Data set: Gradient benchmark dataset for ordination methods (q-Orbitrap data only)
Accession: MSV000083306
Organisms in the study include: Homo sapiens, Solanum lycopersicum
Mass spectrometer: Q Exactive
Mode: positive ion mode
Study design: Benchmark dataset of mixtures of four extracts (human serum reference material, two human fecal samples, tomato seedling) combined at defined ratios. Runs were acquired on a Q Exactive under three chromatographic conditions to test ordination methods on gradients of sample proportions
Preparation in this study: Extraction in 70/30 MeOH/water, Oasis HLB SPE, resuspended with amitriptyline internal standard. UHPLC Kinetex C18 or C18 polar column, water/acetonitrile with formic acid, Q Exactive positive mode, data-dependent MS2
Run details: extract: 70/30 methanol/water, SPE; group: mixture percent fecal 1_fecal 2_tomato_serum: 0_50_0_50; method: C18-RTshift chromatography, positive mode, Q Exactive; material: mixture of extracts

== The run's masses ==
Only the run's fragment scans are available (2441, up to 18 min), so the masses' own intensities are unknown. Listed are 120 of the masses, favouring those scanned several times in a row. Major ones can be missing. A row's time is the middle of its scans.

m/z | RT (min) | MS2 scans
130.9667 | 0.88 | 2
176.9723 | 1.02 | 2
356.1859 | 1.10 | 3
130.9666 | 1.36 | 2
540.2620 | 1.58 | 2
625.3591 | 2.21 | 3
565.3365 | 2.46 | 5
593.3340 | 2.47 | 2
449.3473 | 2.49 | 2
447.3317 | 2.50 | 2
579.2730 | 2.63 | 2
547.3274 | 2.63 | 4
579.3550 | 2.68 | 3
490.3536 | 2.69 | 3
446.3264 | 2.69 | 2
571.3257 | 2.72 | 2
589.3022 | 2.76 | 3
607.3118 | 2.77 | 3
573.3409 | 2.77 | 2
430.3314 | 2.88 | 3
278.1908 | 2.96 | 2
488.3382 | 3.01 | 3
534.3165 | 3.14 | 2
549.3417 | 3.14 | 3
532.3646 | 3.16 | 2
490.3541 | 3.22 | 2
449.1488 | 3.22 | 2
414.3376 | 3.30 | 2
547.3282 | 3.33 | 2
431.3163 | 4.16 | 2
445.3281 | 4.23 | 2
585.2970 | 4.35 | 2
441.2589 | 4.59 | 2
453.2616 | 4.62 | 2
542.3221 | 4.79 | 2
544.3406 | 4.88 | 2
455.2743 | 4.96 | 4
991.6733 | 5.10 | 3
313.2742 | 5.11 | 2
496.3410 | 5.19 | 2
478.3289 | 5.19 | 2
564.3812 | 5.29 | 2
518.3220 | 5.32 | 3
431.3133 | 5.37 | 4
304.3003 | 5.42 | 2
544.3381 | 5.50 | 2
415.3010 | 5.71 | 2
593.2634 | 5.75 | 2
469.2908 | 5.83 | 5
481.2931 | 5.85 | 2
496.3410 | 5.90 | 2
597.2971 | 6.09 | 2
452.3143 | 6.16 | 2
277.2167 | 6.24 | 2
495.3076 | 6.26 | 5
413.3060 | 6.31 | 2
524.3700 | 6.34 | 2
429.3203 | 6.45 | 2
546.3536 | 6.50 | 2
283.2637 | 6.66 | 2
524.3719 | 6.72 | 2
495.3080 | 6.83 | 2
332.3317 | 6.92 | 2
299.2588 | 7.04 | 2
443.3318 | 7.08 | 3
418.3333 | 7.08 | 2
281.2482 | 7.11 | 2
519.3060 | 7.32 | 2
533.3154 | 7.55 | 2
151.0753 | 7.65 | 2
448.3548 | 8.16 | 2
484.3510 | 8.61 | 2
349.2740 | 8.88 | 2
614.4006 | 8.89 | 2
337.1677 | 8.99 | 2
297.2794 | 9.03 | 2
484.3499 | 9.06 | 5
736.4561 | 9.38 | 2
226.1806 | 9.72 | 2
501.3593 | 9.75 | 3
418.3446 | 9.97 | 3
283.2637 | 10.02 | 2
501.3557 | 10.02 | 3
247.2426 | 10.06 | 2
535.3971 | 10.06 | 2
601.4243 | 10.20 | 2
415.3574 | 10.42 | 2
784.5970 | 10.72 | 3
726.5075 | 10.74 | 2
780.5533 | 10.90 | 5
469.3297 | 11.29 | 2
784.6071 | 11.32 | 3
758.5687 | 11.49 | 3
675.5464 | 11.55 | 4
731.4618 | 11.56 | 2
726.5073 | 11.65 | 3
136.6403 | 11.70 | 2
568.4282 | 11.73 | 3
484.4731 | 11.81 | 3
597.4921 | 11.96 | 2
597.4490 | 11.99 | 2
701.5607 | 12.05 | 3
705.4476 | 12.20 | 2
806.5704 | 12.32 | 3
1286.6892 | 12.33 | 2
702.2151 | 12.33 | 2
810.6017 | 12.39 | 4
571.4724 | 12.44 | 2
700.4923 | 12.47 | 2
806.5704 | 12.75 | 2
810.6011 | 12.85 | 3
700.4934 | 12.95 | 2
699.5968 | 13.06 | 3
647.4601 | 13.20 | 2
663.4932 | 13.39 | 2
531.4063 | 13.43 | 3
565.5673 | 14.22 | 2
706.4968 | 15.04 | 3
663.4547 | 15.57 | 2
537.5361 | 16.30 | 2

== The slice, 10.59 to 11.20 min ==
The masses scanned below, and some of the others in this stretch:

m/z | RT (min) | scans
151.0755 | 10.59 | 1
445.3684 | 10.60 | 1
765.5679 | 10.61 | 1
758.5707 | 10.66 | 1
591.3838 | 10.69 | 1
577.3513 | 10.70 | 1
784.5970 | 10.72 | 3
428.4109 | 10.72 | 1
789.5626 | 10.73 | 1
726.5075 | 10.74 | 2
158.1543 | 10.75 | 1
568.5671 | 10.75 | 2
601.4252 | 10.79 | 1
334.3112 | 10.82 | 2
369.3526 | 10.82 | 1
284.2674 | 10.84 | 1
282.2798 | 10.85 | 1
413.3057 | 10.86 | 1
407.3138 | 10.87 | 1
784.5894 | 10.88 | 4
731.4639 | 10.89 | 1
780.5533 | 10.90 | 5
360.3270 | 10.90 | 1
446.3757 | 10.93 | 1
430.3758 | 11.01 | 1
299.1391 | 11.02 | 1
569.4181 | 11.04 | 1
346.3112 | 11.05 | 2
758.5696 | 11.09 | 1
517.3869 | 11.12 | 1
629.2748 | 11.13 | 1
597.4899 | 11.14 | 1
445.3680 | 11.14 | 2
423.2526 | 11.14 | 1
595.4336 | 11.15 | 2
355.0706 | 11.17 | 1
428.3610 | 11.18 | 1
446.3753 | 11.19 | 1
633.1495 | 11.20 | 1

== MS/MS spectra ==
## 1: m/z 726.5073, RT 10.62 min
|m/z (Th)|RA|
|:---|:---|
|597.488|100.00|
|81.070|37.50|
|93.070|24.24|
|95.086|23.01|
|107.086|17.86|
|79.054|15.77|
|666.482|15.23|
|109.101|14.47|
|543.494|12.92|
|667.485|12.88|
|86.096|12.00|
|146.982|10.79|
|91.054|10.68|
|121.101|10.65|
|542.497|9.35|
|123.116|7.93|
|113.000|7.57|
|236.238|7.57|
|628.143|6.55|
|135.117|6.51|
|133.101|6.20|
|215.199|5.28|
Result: C40H73NO8P+; most likely C40H69O8P as [M+NH4]+. No structure assigned.
Peak assignments:
- 79.054 C6H7+
- 81.070 C6H9+
- 91.054 C7H7+
- 93.070 C7H9+
- 95.086 C7H11+
- 107.086 C8H11+
- 109.101 C8H13+
- 113.000 CH6O4P+
- 133.101 C10H13+
- 135.117 C10H15+
- 236.238 C16H30N+

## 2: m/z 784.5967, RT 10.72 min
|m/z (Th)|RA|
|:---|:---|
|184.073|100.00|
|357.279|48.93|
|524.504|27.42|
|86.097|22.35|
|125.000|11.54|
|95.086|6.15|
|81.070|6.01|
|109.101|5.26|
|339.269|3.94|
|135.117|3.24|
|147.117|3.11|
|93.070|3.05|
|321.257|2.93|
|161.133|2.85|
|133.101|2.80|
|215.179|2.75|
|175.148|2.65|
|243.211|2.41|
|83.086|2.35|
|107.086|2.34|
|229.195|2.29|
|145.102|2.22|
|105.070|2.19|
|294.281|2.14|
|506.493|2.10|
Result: Small ions: 109.101 C8H13+, 95.086 C7H11+, 86.097 C5H12N+, 81.070 C6H9+. Formula: undetermined. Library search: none.

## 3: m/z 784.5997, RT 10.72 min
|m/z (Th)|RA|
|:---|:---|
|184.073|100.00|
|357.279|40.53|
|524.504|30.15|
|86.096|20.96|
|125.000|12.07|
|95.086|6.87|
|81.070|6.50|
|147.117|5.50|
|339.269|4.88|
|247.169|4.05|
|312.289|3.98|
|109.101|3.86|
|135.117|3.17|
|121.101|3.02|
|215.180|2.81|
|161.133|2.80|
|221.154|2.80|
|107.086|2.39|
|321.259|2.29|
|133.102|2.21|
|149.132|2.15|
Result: Small ions: 147.117 C11H15+, 95.086 C7H11+, 86.096 C5H12N+, 81.070 C6H9+. Formula: undetermined. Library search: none.

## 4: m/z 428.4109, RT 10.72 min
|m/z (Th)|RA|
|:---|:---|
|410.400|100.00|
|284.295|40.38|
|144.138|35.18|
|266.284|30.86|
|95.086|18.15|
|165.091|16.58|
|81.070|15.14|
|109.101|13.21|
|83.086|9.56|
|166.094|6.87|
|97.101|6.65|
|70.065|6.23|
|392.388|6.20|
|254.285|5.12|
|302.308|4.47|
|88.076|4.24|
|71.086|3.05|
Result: Tentatively the lipid Cer 26:0;O2 (C26H53NO3, [M+H]+).
Peak assignments:
- 70.065 C4H8N+
- 81.070 C6H9+
- 83.086 C6H11+
- 88.076 C4H10NO+
- 95.086 C7H11+
- 97.101 C7H13+
- 109.101 C8H13+
- 144.138 C8H18NO+
- 254.285 C17H36N+ (loss of C9H18O3)
- 266.284 C18H36N+ (loss of C8H18O3)
- 284.295 C18H38NO+ (loss of C8H16O2)
- 392.388 C26H50NO+ (loss of 2 H2O)
- 410.400 C26H52NO2+ (loss of H2O)

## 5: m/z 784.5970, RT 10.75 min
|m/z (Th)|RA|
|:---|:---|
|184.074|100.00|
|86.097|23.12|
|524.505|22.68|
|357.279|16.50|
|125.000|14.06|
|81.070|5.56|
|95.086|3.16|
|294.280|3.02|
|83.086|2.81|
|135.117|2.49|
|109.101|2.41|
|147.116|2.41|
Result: Small ions: 86.097 C5H12N+, 81.070 C6H9+. Formula: undetermined. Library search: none.

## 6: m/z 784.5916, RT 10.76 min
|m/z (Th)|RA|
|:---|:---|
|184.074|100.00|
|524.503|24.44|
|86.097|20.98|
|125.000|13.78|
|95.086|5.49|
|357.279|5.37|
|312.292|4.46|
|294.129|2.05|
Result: Small ions: 95.086 C7H11+, 86.097 C5H12N+. Formula: undetermined. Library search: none.

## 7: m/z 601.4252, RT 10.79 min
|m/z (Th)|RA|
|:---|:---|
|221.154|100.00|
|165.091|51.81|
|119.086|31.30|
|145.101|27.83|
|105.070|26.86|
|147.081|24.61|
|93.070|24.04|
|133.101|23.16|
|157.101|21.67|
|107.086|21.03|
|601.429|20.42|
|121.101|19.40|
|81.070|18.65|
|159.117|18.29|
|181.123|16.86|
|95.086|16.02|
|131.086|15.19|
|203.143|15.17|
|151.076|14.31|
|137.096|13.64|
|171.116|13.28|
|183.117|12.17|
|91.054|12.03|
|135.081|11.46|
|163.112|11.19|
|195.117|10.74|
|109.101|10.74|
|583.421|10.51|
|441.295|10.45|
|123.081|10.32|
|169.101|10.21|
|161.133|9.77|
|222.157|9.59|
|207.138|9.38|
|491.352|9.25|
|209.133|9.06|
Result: Ion formula C40H57O4+; adduct and structure open. Class: Prenol lipids.
Peak assignments:
- 81.070 C6H9+
- 91.054 C7H7+
- 93.070 C7H9+
- 95.086 C7H11+
- 105.070 C8H9+
- 107.086 C8H11+
- 109.101 C8H13+
- 119.086 C9H11+
- 123.081 C8H11O+
- 131.086 C10H11+
- 133.101 C10H13+
- 135.081 C9H11O+
- 137.096 C9H13O+
- 145.101 C11H13+
- 147.081 C10H11O+
- 151.076 C9H11O2+
- 157.101 C12H13+
- 159.117 C12H15+
- 161.133 C12H17+
- 163.112 C11H15O+
- 165.091 C10H13O2+
- 169.101 C13H13+
- 171.116 C13H15+
- 181.123 C11H17O2+
- 183.117 C14H15+
- 195.117 C15H15+
- 203.143 C14H19O+
- 207.138 C13H19O2+
- 209.133 C16H17+
- 221.154 C14H21O2+
- 491.352 C33H47O3+ (loss of C7H10O)
- 601.429 C40H57O4+ (precursor)

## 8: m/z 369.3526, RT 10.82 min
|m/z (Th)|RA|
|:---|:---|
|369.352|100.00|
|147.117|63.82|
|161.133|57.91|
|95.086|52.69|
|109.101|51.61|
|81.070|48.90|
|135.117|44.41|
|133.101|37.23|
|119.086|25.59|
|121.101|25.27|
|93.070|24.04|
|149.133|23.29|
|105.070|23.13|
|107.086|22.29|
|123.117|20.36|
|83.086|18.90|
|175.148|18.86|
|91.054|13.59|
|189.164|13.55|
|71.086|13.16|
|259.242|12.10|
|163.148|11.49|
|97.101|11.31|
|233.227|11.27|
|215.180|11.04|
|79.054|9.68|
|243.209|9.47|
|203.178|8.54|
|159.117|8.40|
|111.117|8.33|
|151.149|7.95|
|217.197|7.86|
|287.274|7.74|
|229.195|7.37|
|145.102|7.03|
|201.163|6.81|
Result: Ion formula C27H45+; adduct and structure open. Class: Steroids and steroid derivatives.
Peak assignments:
- 71.086 C5H11+
- 79.054 C6H7+
- 81.070 C6H9+
- 83.086 C6H11+
- 91.054 C7H7+
- 93.070 C7H9+
- 95.086 C7H11+
- 97.101 C7H13+
- 105.070 C8H9+
- 107.086 C8H11+
- 109.101 C8H13+
- 111.117 C8H15+
- 119.086 C9H11+
- 123.117 C9H15+
- 133.101 C10H13+
- 135.117 C10H15+
- 145.102 C11H13+
- 147.117 C11H15+
- 149.133 C11H17+
- 151.149 C11H19+
- 159.117 C12H15+
- 161.133 C12H17+
- 163.148 C12H19+
- 175.148 C13H19+ (loss of C14H26)
- 189.164 C14H21+ (loss of C13H24)
- 201.163 C15H21+ (loss of C12H24)
- 215.180 C16H23+ (loss of C11H22)
- 229.195 C17H25+ (loss of C10H20)
- 233.227 C17H29+ (loss of C10H16)
- 259.242 C19H31+ (loss of C8H14)
- 287.274 C21H35+ (loss of C6H10)
- 369.352 C27H45+ (precursor)

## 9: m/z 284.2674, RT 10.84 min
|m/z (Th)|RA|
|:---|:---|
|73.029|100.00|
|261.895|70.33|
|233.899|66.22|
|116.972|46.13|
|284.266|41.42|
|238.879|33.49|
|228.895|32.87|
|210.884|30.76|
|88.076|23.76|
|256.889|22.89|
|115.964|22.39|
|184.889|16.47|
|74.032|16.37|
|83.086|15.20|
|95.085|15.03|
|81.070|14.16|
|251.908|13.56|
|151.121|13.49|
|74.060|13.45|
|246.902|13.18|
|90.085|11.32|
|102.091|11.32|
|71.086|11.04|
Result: Small ions: 83.086 C6H11+, 81.070 C6H9+, 74.060 C3H8NO+, 73.029 C3H5O2+. Formula: undetermined. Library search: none.

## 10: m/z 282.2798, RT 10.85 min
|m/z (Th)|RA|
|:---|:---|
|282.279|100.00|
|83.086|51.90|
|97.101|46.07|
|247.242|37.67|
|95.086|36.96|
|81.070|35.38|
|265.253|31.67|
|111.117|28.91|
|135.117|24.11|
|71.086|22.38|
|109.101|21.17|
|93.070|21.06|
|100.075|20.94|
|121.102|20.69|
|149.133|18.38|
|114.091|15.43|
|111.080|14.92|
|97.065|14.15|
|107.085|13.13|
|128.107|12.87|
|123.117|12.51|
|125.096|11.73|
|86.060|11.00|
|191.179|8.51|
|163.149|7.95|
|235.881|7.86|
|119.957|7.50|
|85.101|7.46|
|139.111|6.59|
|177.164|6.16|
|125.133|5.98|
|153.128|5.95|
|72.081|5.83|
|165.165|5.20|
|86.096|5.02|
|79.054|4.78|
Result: Tentatively the lipid FA 18:1 amide (C18H35NO, [M+H]+).
Peak assignments:
- 71.086 C5H11+
- 72.081 C4H10N+
- 79.054 C6H7+
- 81.070 C6H9+
- 83.086 C6H11+ (loss of C12H25NO)
- 85.101 C6H13+ (loss of C12H23NO)
- 86.060 C4H8NO+ (loss of C14H28)
- 86.096 C5H12N+ (loss of C13H24O)
- 93.070 C7H9+
- 95.086 C7H11+ (loss of C11H25NO)
- 97.065 C6H9O+ (loss of C12H27N)
- 97.101 C7H13+ (loss of C11H23NO)
- 100.075 C5H10NO+ (loss of C13H26)
- 107.085 C8H11+
- 109.101 C8H13+ (loss of C10H23NO)
- 111.080 C7H11O+ (loss of C11H25N)
- 111.117 C8H15+ (loss of C10H21NO)
- 114.091 C6H12NO+ (loss of C12H24)
- 123.117 C9H15+ (loss of C9H21NO)
- 125.096 C8H13O+ (loss of C10H23N)
- 125.133 C9H17+ (loss of C9H19NO)
- 128.107 C7H14NO+ (loss of C11H22)
- 135.117 C10H15+
- 149.133 C11H17+
- 153.128 C10H17O+ (loss of C8H19N)
- 247.242 C18H31+ (loss of H2O + NH3)
- 265.253 C18H33O+ (loss of NH3)
- 282.279 C18H36NO+ (precursor)

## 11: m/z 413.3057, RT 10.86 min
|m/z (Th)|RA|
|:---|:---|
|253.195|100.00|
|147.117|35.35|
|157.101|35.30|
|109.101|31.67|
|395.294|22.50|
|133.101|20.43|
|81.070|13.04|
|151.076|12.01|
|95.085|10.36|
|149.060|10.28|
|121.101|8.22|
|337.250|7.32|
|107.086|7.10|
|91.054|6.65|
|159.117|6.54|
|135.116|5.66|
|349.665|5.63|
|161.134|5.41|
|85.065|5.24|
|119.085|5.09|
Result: Ion formula C27H41O3+; adduct and structure open. Class: Steroids and steroid derivatives.
Peak assignments:
- 81.070 C6H9+
- 85.065 C5H9O+
- 91.054 C7H7+
- 95.085 C7H11+
- 107.086 C8H11+
- 109.101 C8H13+
- 119.085 C9H11+
- 133.101 C10H13+
- 147.117 C11H15+
- 149.060 C9H9O2+
- 151.076 C9H11O2+
- 157.101 C12H13+
- 159.117 C12H15+
- 161.134 C12H17+
- 253.195 C19H25+ (loss of C8H16O3)

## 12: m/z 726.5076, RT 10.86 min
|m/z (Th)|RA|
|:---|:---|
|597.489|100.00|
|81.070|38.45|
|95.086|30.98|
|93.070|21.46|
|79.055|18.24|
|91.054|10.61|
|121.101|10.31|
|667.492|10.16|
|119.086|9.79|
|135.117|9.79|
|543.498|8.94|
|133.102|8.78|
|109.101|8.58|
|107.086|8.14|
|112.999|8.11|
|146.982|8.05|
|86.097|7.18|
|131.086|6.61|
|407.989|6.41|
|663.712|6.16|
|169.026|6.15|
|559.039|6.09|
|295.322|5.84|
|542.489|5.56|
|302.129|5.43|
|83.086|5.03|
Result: C40H73NO8P+; most likely C40H69O8P as [M+NH4]+. No structure assigned.
Peak assignments:
- 79.055 C6H7+
- 81.070 C6H9+
- 83.086 C6H11+
- 91.054 C7H7+
- 93.070 C7H9+
- 95.086 C7H11+
- 107.086 C8H11+
- 109.101 C8H13+
- 112.999 CH6O4P+
- 119.086 C9H11+
- 131.086 C10H11+
- 133.102 C10H13+
- 135.117 C10H15+
- 169.026 C4H10O5P+
- 543.498 C33H67O5+ (loss of C7H6NO3P)
- 597.489 C39H65O4+

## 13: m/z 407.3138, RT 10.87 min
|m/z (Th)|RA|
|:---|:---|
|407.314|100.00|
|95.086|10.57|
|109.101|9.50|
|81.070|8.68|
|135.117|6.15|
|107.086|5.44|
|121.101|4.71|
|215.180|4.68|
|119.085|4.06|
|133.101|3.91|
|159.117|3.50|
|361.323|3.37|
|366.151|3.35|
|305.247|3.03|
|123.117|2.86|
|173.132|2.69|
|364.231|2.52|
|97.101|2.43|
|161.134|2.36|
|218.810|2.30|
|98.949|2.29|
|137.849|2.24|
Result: Small ions: 159.117 C12H15+, 135.117 C10H15+, 133.101 C10H13+, 123.117 C9H15+, 119.085 C9H11+, 109.101 C8H13+, 107.086 C8H11+, 97.101 C7H13+, 95.086 C7H11+, 81.070 C6H9+. Formula: undetermined. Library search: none.

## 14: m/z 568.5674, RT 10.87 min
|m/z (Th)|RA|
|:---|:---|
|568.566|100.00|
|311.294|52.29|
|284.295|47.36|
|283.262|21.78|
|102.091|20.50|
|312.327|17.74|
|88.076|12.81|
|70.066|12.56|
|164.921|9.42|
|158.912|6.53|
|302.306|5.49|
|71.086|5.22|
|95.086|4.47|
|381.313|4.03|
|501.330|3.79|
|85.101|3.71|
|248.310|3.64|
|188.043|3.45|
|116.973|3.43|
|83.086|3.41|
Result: Ion formula C36H74NO3+; adduct and structure open. Class: Fatty Acyls.
Peak assignments:
- 71.086 C5H11+
- 83.086 C6H11+
- 85.101 C6H13+
- 95.086 C7H11+
- 284.295 C18H38NO+
- 302.306 C18H40NO2+
- 311.294 C20H39O2+
- 312.327 C20H42NO+
- 568.566 C36H74NO3+ (precursor)

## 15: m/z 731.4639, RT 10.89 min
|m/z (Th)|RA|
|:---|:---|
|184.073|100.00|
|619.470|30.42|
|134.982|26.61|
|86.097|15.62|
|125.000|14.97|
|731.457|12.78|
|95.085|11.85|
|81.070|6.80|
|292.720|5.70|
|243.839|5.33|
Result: Small ions: 95.085 C7H11+, 86.097 C5H12N+, 81.070 C6H9+. Formula: undetermined. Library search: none.

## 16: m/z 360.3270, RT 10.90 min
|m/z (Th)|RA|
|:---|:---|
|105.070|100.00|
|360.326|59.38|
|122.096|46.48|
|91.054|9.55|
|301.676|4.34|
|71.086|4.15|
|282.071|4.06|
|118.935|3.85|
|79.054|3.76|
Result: C24H42NO+; most likely C24H41NO as [M+H]+. No structure assigned. Class: Fatty Acyls.
Peak assignments:
- 71.086 C5H11+
- 91.054 C7H7+
- 105.070 C8H9+
- 122.096 C8H12N+
- 360.326 C24H42NO+ (precursor)

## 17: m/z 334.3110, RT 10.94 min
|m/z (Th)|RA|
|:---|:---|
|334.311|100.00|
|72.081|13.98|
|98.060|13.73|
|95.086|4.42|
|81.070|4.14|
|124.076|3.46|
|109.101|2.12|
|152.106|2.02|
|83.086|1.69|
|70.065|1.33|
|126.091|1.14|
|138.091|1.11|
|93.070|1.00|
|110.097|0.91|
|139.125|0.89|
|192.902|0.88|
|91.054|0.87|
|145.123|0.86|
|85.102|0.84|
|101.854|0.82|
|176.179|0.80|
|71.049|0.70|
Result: Ion formula C22H40NO+; adduct and structure open. Class: Pyrrolidines.
Peak assignments:
- 70.065 C4H8N+
- 71.049 C4H7O+
- 72.081 C4H10N+
- 81.070 C6H9+
- 83.086 C6H11+
- 85.102 C6H13+
- 91.054 C7H7+
- 93.070 C7H9+
- 95.086 C7H11+
- 98.060 C5H8NO+
- 109.101 C8H13+
- 110.097 C7H12N+
- 124.076 C7H10NO+
- 126.091 C7H12NO+
- 138.091 C8H12NO+ (loss of C14H28)
- 152.106 C9H14NO+ (loss of C13H26)
- 334.311 C22H40NO+ (precursor)

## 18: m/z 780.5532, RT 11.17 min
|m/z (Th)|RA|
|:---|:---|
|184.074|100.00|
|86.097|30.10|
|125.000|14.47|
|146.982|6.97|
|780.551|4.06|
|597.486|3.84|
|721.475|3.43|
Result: C44H79NO8P+; most likely C44H78NO8P as [M+H]+. No structure assigned. Class: Glycerophospholipids.
Peak assignments:
- 86.097 C5H12N+
- 125.000 C2H6O4P+
- 184.074 C5H15NO4P+
- 780.551 C44H79NO8P+ (precursor)

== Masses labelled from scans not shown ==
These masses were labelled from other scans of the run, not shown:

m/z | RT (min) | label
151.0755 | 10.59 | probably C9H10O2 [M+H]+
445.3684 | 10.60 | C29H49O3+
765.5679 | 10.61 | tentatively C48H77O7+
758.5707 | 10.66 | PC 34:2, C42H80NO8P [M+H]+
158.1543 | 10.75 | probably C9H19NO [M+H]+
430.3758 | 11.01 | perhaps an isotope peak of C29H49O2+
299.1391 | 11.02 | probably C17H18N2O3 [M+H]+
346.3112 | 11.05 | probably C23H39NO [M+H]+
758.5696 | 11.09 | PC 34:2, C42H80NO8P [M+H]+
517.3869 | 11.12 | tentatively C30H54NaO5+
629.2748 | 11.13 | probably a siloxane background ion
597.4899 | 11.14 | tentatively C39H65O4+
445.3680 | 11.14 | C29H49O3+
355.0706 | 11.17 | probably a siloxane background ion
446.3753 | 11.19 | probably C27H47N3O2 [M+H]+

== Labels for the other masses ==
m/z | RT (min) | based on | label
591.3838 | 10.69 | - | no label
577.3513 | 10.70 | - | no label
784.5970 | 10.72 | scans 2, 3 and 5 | no label
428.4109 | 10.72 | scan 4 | tentatively Cer 26:0;O2, C26H53NO3 [M+H]+
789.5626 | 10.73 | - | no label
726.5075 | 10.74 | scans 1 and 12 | probably C40H69O8P [M+NH4]+
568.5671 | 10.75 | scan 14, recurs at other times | C36H74NO3+ (perhaps background, or a peak's tail)
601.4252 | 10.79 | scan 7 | C40H57O4+
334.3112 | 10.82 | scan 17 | C22H40NO+
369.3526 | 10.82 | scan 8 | C27H45+
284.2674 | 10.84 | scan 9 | no label
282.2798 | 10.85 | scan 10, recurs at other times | tentatively FA 18:1 amide, C18H35NO [M+H]+, usually a lab contaminant (perhaps background, or a peak's tail)
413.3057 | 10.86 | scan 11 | C27H41O3+
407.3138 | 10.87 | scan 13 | no label
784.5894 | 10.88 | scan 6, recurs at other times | no label (perhaps background, or a peak's tail)
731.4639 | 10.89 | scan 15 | no label
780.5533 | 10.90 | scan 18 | probably C44H78NO8P [M+H]+
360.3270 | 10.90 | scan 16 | probably C24H41NO [M+H]+
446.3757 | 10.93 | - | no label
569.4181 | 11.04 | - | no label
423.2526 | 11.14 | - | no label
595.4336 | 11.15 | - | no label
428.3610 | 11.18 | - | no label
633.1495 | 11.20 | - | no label